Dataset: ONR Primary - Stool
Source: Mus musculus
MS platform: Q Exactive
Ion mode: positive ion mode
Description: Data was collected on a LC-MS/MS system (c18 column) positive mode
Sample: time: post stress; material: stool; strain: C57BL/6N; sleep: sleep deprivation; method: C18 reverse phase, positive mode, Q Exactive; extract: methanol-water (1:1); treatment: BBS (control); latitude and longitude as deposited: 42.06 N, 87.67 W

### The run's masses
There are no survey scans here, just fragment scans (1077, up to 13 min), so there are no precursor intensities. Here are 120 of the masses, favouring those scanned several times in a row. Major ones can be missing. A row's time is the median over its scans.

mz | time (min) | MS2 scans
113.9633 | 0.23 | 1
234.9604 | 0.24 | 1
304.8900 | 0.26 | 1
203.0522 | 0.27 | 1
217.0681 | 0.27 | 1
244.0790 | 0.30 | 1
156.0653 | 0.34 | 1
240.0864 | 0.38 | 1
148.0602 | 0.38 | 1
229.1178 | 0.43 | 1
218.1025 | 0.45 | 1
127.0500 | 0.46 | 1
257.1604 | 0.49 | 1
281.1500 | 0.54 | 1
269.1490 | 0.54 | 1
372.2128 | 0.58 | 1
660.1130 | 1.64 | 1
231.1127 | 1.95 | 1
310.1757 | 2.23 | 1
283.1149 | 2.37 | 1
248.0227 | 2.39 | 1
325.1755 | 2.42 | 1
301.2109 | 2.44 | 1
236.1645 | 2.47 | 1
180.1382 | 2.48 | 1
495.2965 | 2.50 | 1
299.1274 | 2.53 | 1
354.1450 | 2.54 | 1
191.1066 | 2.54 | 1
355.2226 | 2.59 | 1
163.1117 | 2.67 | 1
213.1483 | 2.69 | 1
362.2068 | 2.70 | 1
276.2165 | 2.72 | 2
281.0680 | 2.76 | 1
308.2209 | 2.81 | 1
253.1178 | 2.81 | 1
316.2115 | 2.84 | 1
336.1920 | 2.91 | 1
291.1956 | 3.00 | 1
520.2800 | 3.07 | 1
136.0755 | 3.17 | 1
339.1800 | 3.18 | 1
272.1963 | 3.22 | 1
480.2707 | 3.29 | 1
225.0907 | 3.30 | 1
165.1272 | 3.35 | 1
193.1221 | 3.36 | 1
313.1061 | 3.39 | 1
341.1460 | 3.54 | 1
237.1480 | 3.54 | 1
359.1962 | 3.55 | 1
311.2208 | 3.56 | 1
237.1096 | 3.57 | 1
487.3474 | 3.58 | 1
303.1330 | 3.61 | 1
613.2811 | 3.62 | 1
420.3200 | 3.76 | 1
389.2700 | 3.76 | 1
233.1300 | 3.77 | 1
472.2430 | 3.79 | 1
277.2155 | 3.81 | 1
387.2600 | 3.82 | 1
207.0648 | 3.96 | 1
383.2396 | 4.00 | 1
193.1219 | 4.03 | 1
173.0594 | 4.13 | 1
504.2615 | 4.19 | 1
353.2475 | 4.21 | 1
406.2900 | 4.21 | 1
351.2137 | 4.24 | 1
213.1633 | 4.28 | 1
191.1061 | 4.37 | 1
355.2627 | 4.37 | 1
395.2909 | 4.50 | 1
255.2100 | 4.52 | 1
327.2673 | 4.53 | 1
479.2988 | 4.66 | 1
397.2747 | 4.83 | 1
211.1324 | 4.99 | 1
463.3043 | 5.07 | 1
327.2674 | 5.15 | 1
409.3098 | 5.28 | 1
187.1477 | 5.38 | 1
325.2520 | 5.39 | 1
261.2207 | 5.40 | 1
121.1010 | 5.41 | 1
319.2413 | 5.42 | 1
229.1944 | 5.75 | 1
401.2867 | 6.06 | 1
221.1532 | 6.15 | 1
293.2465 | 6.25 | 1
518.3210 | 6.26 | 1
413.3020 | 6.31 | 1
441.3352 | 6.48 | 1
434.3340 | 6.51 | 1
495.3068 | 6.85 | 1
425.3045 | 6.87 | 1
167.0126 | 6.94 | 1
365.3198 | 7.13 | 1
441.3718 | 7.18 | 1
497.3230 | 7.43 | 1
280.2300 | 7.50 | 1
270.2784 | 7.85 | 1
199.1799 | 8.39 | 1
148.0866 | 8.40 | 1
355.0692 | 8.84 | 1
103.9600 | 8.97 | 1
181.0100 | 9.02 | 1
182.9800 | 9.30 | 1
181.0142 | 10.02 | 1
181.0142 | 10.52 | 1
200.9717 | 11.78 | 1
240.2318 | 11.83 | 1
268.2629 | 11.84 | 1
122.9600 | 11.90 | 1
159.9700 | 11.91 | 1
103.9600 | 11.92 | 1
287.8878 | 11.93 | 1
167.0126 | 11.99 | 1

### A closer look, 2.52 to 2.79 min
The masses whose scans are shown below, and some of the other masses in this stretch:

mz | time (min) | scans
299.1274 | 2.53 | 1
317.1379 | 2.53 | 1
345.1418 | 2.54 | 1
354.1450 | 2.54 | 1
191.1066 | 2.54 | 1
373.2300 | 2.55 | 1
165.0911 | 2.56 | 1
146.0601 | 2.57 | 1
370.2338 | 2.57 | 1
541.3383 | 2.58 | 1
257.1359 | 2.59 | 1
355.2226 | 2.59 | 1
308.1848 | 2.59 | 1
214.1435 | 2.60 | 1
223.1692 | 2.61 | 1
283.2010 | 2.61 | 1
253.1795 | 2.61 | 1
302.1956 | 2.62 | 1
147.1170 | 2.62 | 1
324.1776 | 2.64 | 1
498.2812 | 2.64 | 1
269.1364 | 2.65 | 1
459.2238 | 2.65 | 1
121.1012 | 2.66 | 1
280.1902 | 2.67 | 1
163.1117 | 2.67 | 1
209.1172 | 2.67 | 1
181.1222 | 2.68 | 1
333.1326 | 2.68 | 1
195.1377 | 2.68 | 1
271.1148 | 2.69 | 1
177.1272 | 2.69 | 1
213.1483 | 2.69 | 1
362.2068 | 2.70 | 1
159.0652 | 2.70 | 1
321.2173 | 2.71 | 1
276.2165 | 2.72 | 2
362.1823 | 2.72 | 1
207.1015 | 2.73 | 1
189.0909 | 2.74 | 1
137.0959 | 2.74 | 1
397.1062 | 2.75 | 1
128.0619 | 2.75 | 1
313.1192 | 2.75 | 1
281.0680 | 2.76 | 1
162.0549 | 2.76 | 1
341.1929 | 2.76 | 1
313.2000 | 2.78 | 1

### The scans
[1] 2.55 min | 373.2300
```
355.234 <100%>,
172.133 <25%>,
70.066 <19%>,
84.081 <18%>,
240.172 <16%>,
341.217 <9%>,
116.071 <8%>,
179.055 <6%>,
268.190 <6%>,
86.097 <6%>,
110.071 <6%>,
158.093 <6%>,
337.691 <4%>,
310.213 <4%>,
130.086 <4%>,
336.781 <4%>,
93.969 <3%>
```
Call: Low-mass fragments fit 172.133 C9H18NO2+, 116.071 C5H10NO2+, 86.097 C5H12N+, 84.081 C5H10N+, 70.066 C4H8N+.

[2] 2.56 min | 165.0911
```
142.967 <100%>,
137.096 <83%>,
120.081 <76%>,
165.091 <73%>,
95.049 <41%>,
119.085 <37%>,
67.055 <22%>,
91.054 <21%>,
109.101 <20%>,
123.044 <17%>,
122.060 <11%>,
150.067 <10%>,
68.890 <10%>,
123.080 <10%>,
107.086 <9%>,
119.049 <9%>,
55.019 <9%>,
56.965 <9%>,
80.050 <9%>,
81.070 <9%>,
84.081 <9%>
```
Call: Neutral losses: CO to 137.096, C3H6 to 123.044, CH2O2 to 119.085. Low-mass fragments fit 123.080 C8H11O+, 123.044 C7H7O2+, 120.081 C8H10N+, 119.085 C9H11+, 109.101 C8H13+, 107.086 C8H11+, 95.049 C6H7O+, 91.054 C7H7+, 84.081 C5H10N+, 81.070 C6H9+, 67.055 C5H7+.

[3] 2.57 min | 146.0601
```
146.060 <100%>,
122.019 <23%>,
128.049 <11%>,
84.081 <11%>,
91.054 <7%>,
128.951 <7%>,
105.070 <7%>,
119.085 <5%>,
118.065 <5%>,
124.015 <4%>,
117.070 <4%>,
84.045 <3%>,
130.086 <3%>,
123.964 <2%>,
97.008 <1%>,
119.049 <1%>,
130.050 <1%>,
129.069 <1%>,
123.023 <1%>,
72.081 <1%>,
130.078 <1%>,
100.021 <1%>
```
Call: The ion is C9H8NO+.

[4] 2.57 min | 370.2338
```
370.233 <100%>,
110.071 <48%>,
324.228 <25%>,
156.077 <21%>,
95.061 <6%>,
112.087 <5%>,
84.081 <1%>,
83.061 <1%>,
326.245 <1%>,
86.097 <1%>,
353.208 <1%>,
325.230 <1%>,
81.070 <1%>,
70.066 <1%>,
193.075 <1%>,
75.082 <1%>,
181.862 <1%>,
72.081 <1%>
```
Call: Tentative composition C18H32N3O5+. (p = 0.84).
Peak formulas, by exact mass:
- 370.233: precursor
- 324.228: C17H30N3O3+ loss of CH2O2
- 156.077: C6H10N3O2+
- 112.087: C5H10N3+
- 110.071: C5H8N3+
- 95.061: C5H7N2+

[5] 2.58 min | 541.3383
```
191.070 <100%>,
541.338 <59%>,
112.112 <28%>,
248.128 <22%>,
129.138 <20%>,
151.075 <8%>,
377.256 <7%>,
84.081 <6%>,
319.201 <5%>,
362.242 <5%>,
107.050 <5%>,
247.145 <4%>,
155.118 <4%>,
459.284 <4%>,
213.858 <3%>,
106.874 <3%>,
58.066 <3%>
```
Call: C30H45N4O5+; most likely C30H44N4O5 as [M+H]+. No structure assigned. (p = 0.89).
Peak formulas, by exact mass:
- 541.338: precursor
- 362.242: C20H32N3O3+ loss of C10H13NO2
- 319.201: C18H27N2O3+
- 248.128: C14H18NO3+
- 247.145: C14H19N2O2+
- 191.070: C11H11O3+
- 151.075: C9H11O2+
- 129.138: C7H17N2+
- 112.112: C7H14N+
- 107.050: C7H7O+
- 84.081: C5H10N+

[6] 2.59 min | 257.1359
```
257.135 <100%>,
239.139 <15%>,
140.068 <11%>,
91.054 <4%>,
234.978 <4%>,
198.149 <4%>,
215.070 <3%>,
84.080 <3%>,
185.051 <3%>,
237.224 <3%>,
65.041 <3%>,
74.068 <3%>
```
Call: Tentative composition C16H18NO2+. The selected precursor is its M+1 isotope peak.

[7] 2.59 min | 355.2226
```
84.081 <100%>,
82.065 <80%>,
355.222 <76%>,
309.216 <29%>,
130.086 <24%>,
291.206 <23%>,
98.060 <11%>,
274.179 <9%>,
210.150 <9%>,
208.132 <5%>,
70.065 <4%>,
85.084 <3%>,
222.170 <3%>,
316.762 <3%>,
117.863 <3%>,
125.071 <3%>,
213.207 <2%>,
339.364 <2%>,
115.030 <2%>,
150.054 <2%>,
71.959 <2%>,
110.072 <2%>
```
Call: Tentative composition C18H31N2O5+. This scan alone may not settle the call. (p = 0.83).
Peak formulas, by exact mass:
- 355.222: precursor
- 309.216: C17H29N2O3+ loss of CH2O2
- 291.206: C17H27N2O2+ loss of CH2O2 + H2O
- 274.179: C17H24NO2+
- 208.132: C12H18NO2+ loss of C6H13NO3
- 130.086: C6H12NO2+
- 98.060: C5H8NO+
- 84.081: C5H10N+
- 82.065: C5H8N+

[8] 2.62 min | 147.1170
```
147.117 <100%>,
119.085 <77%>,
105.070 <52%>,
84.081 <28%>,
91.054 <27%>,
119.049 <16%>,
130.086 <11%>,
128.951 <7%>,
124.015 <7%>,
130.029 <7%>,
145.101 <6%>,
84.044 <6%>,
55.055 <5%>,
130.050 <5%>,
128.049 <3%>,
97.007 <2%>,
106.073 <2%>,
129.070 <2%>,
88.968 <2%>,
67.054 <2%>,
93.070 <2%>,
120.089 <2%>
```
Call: Neutral losses: C2H4 to 119.085, C3H6 to 105.070, C4H8 to 91.054. Low-mass fragments fit 145.101 C11H13+, 119.085 C9H11+, 105.070 C8H9+, 91.054 C7H7+, 55.055 C4H7+.

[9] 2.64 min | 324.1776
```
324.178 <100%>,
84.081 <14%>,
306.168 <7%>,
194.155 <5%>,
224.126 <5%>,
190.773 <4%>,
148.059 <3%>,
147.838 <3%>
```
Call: Tentative composition C15H27NNaO5+. This scan alone may not settle the call. (p = 0.78).
Peak formulas, by exact mass:
- 324.178: precursor
- 306.168: C15H25NNaO4+ loss of H2O
- 224.126: C10H19NNaO3+ loss of C5H8O2
- 84.081: C5H10N+

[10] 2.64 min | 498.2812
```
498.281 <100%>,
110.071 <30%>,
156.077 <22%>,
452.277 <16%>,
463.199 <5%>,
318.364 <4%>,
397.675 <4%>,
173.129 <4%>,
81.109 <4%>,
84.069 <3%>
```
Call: Tentative composition C24H40N3O8+. This scan alone may not settle the call. (p = 0.58).
Peak formulas, by exact mass:
- 498.281: precursor
- 156.077: C6H10N3O2+
- 110.071: C5H8N3+

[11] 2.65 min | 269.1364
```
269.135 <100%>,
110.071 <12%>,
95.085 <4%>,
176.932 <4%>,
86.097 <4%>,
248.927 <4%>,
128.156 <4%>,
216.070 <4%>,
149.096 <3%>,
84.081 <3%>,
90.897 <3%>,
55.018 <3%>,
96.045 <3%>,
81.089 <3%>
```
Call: Low-mass fragments fit 110.071 C5H8N3+, 96.045 C5H6NO+, 95.085 C7H11+, 86.097 C5H12N+, 84.081 C5H10N+, 55.018 C3H3O+.

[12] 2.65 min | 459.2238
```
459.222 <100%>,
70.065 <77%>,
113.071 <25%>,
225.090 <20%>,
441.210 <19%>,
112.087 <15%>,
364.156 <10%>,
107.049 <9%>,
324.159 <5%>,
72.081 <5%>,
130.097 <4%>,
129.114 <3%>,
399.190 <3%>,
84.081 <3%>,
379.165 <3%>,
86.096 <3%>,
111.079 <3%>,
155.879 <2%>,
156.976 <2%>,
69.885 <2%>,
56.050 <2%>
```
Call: Low-mass fragments fit 113.071 C5H9N2O+, 72.081 C4H10N+, 70.065 C4H8N+. Formula candidates: C23H31N4O6+ 0.32; C24H27N8O2+ 0.09.

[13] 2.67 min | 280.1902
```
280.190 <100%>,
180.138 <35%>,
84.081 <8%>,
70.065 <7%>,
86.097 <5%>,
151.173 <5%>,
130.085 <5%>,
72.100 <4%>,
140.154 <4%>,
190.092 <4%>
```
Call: C16H26NO3+; most likely C16H25NO3 as [M+H]+. No structure assigned. (p = 0.85).
Peak formulas, by exact mass:
- 280.190: precursor
- 180.138: C11H18NO+ loss of C5H8O2
- 130.085: C6H12NO2+ loss of C10H14O
- 86.097: C5H12N+ loss of C11H14O3
- 84.081: C5H10N+ loss of C11H16O3
- 70.065: C4H8N+

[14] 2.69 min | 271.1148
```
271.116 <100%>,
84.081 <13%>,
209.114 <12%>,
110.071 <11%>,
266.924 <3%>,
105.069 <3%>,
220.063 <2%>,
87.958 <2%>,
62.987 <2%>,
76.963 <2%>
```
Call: Low-mass fragments fit 110.071 C5H8N3+, 105.069 C8H9+, 84.081 C5H10N+.

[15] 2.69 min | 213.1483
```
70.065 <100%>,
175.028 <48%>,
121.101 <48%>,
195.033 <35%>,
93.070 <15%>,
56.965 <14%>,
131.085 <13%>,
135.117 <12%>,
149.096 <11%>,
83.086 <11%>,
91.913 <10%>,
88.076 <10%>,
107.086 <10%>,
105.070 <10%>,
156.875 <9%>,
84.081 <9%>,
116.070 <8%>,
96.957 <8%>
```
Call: Low-mass fragments fit 135.117 C10H15+, 121.101 C9H13+, 107.086 C8H11+, 93.070 C7H9+, 83.086 C6H11+.

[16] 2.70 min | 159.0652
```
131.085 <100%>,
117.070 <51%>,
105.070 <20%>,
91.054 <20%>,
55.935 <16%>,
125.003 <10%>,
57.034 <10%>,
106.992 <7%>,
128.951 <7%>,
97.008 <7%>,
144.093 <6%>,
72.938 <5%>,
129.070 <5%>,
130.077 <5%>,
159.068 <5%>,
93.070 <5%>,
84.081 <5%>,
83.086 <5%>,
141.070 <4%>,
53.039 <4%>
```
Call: Tentative composition C7H11O4+. This scan alone may not settle the call.

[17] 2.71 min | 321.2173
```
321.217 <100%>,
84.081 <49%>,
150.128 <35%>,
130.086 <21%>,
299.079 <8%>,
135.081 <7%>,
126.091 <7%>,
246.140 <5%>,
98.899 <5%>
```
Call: Low-mass fragments fit 150.128 C10H16N+, 126.091 C7H12NO+, 84.081 C5H10N+. Formula candidates: C18H29N2O3+ 0.31.

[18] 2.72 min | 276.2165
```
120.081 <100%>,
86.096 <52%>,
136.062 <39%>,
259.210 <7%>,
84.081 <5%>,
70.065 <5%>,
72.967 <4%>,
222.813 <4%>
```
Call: C14H30NO4+; most likely C14H29NO4 as [M+H]+. No structure assigned. This scan alone may not settle the call. (p = 0.79).
Peak formulas, by exact mass:
- 120.081: C8H10N+
- 86.096: C5H12N+ loss of C9H18O4
- 84.081: C5H10N+ loss of C9H20O4
- 70.065: C4H8N+

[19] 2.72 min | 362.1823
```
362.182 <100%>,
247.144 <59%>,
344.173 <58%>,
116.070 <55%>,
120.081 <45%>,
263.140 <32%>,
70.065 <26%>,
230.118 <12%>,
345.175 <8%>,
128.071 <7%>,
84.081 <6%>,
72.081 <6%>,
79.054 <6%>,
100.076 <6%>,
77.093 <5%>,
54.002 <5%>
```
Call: Neutral losses: H2O to 344.173. Low-mass fragments fit 120.081 C8H10N+, 116.070 C5H10NO2+, 100.076 C5H10NO+, 84.081 C5H10N+, 79.054 C6H7+, 72.081 C4H10N+, 70.065 C4H8N+.

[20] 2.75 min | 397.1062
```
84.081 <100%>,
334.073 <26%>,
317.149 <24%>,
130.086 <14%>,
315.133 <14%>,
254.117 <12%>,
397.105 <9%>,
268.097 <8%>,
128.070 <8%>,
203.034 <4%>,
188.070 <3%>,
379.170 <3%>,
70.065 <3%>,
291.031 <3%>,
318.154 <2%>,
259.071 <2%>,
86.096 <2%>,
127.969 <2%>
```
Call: Neutral losses: SO3 to 317.149. Low-mass fragments fit 128.070 C6H10NO2+, 84.081 C5H10N+. Formula candidates: C17H21N2O7S+ 0.47.

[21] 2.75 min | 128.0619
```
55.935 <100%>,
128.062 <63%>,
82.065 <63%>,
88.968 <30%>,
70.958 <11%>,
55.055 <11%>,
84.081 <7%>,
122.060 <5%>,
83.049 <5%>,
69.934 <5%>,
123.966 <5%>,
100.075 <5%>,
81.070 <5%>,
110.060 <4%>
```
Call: Reads as inorganic or metal-containing ion. This scan alone may not settle the call. (p = 0.78)

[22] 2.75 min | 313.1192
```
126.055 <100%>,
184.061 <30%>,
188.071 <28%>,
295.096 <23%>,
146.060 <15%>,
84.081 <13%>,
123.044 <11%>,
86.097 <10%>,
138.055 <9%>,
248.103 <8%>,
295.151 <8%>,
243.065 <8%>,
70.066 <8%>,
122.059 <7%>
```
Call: C17H17N2O4+; most likely C17H16N2O4 as [M+H]+. No structure assigned. (p = 0.72).
Peak formulas, by exact mass:
- 243.065: C14H11O4+ loss of C3H6N2
- 188.071: C11H10NO2+ loss of C6H7NO2
- 184.061: C8H10NO4+ loss of C9H7N
- 146.060: C9H8NO+ loss of C8H9NO3
- 138.055: C7H8NO2+ loss of C10H9NO2
- 126.055: C6H8NO2+ loss of C11H9NO2
- 123.044: C7H7O2+ loss of C10H10N2O2
- 122.059: C7H8NO+ loss of C10H9NO3
- 84.081: C5H10N+
- 70.066: C4H8N+
Ranked candidates for C17H16N2O4 [M+H]+:
- Calipyridone C, Cc1cc(O)cc(=O)n1C(Cc1c[nH]c2ccccc12)C(=O)O, p=18%
- 2-(2,6-dihydroxyanilino)-3-(1H-indol-3-yl)propanoic acid, O=C(O)C(Cc1c[nH]c2ccccc12)Nc1c(O)cccc1O, p=6%
- Cc1ccc(C(=O)NC(Cc2c[nH]c3ccccc23)C(=O)O)o1, p=5%
- other, p=71%

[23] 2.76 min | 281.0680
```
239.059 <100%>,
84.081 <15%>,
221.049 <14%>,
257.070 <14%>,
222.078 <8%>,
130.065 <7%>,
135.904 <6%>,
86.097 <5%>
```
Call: Low-mass fragments fit 130.065 C9H8N+, 84.081 C5H10N+. Formula candidates: C13H14ClN2O3+ 0.16.

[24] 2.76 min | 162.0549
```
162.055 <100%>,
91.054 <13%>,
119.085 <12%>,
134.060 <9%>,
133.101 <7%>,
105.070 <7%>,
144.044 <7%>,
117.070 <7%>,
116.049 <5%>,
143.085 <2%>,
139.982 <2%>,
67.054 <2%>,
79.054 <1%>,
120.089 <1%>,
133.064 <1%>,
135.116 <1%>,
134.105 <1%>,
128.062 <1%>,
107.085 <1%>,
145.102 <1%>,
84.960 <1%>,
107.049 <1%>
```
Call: C9H8NO2+; most likely C9H7NO2 as [M+H]+. No structure assigned.

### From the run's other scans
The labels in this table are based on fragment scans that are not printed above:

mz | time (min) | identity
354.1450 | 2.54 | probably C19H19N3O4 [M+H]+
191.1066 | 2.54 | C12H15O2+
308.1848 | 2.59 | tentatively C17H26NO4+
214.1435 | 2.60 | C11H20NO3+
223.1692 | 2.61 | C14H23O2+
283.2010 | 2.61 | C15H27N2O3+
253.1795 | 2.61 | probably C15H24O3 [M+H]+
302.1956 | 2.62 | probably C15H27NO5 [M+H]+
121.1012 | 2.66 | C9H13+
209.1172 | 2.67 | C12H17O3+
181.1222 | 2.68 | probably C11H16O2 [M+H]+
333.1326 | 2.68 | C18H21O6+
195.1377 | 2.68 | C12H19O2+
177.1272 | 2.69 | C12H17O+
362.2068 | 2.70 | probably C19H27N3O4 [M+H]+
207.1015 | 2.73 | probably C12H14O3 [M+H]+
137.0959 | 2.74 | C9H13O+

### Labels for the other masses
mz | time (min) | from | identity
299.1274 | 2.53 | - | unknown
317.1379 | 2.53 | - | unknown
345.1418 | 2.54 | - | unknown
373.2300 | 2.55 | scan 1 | unknown
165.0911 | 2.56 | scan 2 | unknown
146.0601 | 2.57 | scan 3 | probably C9H8NO+
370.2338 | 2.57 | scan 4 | tentatively C18H32N3O5+
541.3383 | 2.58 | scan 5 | probably C30H44N4O5 [M+H]+
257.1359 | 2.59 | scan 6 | perhaps an isotope peak of C16H18NO2+
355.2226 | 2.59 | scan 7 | tentatively C18H31N2O5+
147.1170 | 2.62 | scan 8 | unknown
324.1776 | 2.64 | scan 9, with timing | probably [M+Na]+ of the molecule that gives 302.1956 (C15H27NO5)
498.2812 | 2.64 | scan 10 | tentatively C24H40N3O8+
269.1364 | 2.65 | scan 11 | unknown
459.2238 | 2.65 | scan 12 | unknown
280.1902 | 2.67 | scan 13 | probably C16H25NO3 [M+H]+
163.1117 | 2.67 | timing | probably [M+H-H2O]+ of the molecule that gives 181.1222 (C11H16O2)
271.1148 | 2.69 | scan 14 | unknown
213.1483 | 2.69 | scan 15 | unknown
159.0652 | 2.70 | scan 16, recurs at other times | tentatively C7H11O4+ (perhaps background, or a peak's tail)
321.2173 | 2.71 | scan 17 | unknown
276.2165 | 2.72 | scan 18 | probably C14H29NO4 [M+H]+
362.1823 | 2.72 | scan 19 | unknown
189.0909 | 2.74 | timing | probably [M+H-H2O]+ of the molecule that gives 207.1015 (C12H14O3)
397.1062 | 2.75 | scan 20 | unknown
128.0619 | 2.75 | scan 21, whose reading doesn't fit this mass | unknown
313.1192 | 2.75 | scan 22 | probably C17H16N2O4 [M+H]+
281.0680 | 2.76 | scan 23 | unknown
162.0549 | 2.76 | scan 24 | probably C9H7NO2 [M+H]+
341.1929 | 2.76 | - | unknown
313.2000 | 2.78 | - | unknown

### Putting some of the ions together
- At 2.62 min, 2 masses probably come from one molecule, C15H27NO5: 302.1956 [M+H]+ and 324.1776 [M+Na]+.
- At 2.68 min, 2 masses probably come from one molecule, C11H16O2: 181.1222 [M+H]+ and 163.1117 [M+H-H2O]+.
- At 2.73 min, 2 masses probably come from one molecule, C12H14O3: 207.1015 [M+H]+ and 189.0909 [M+H-H2O]+.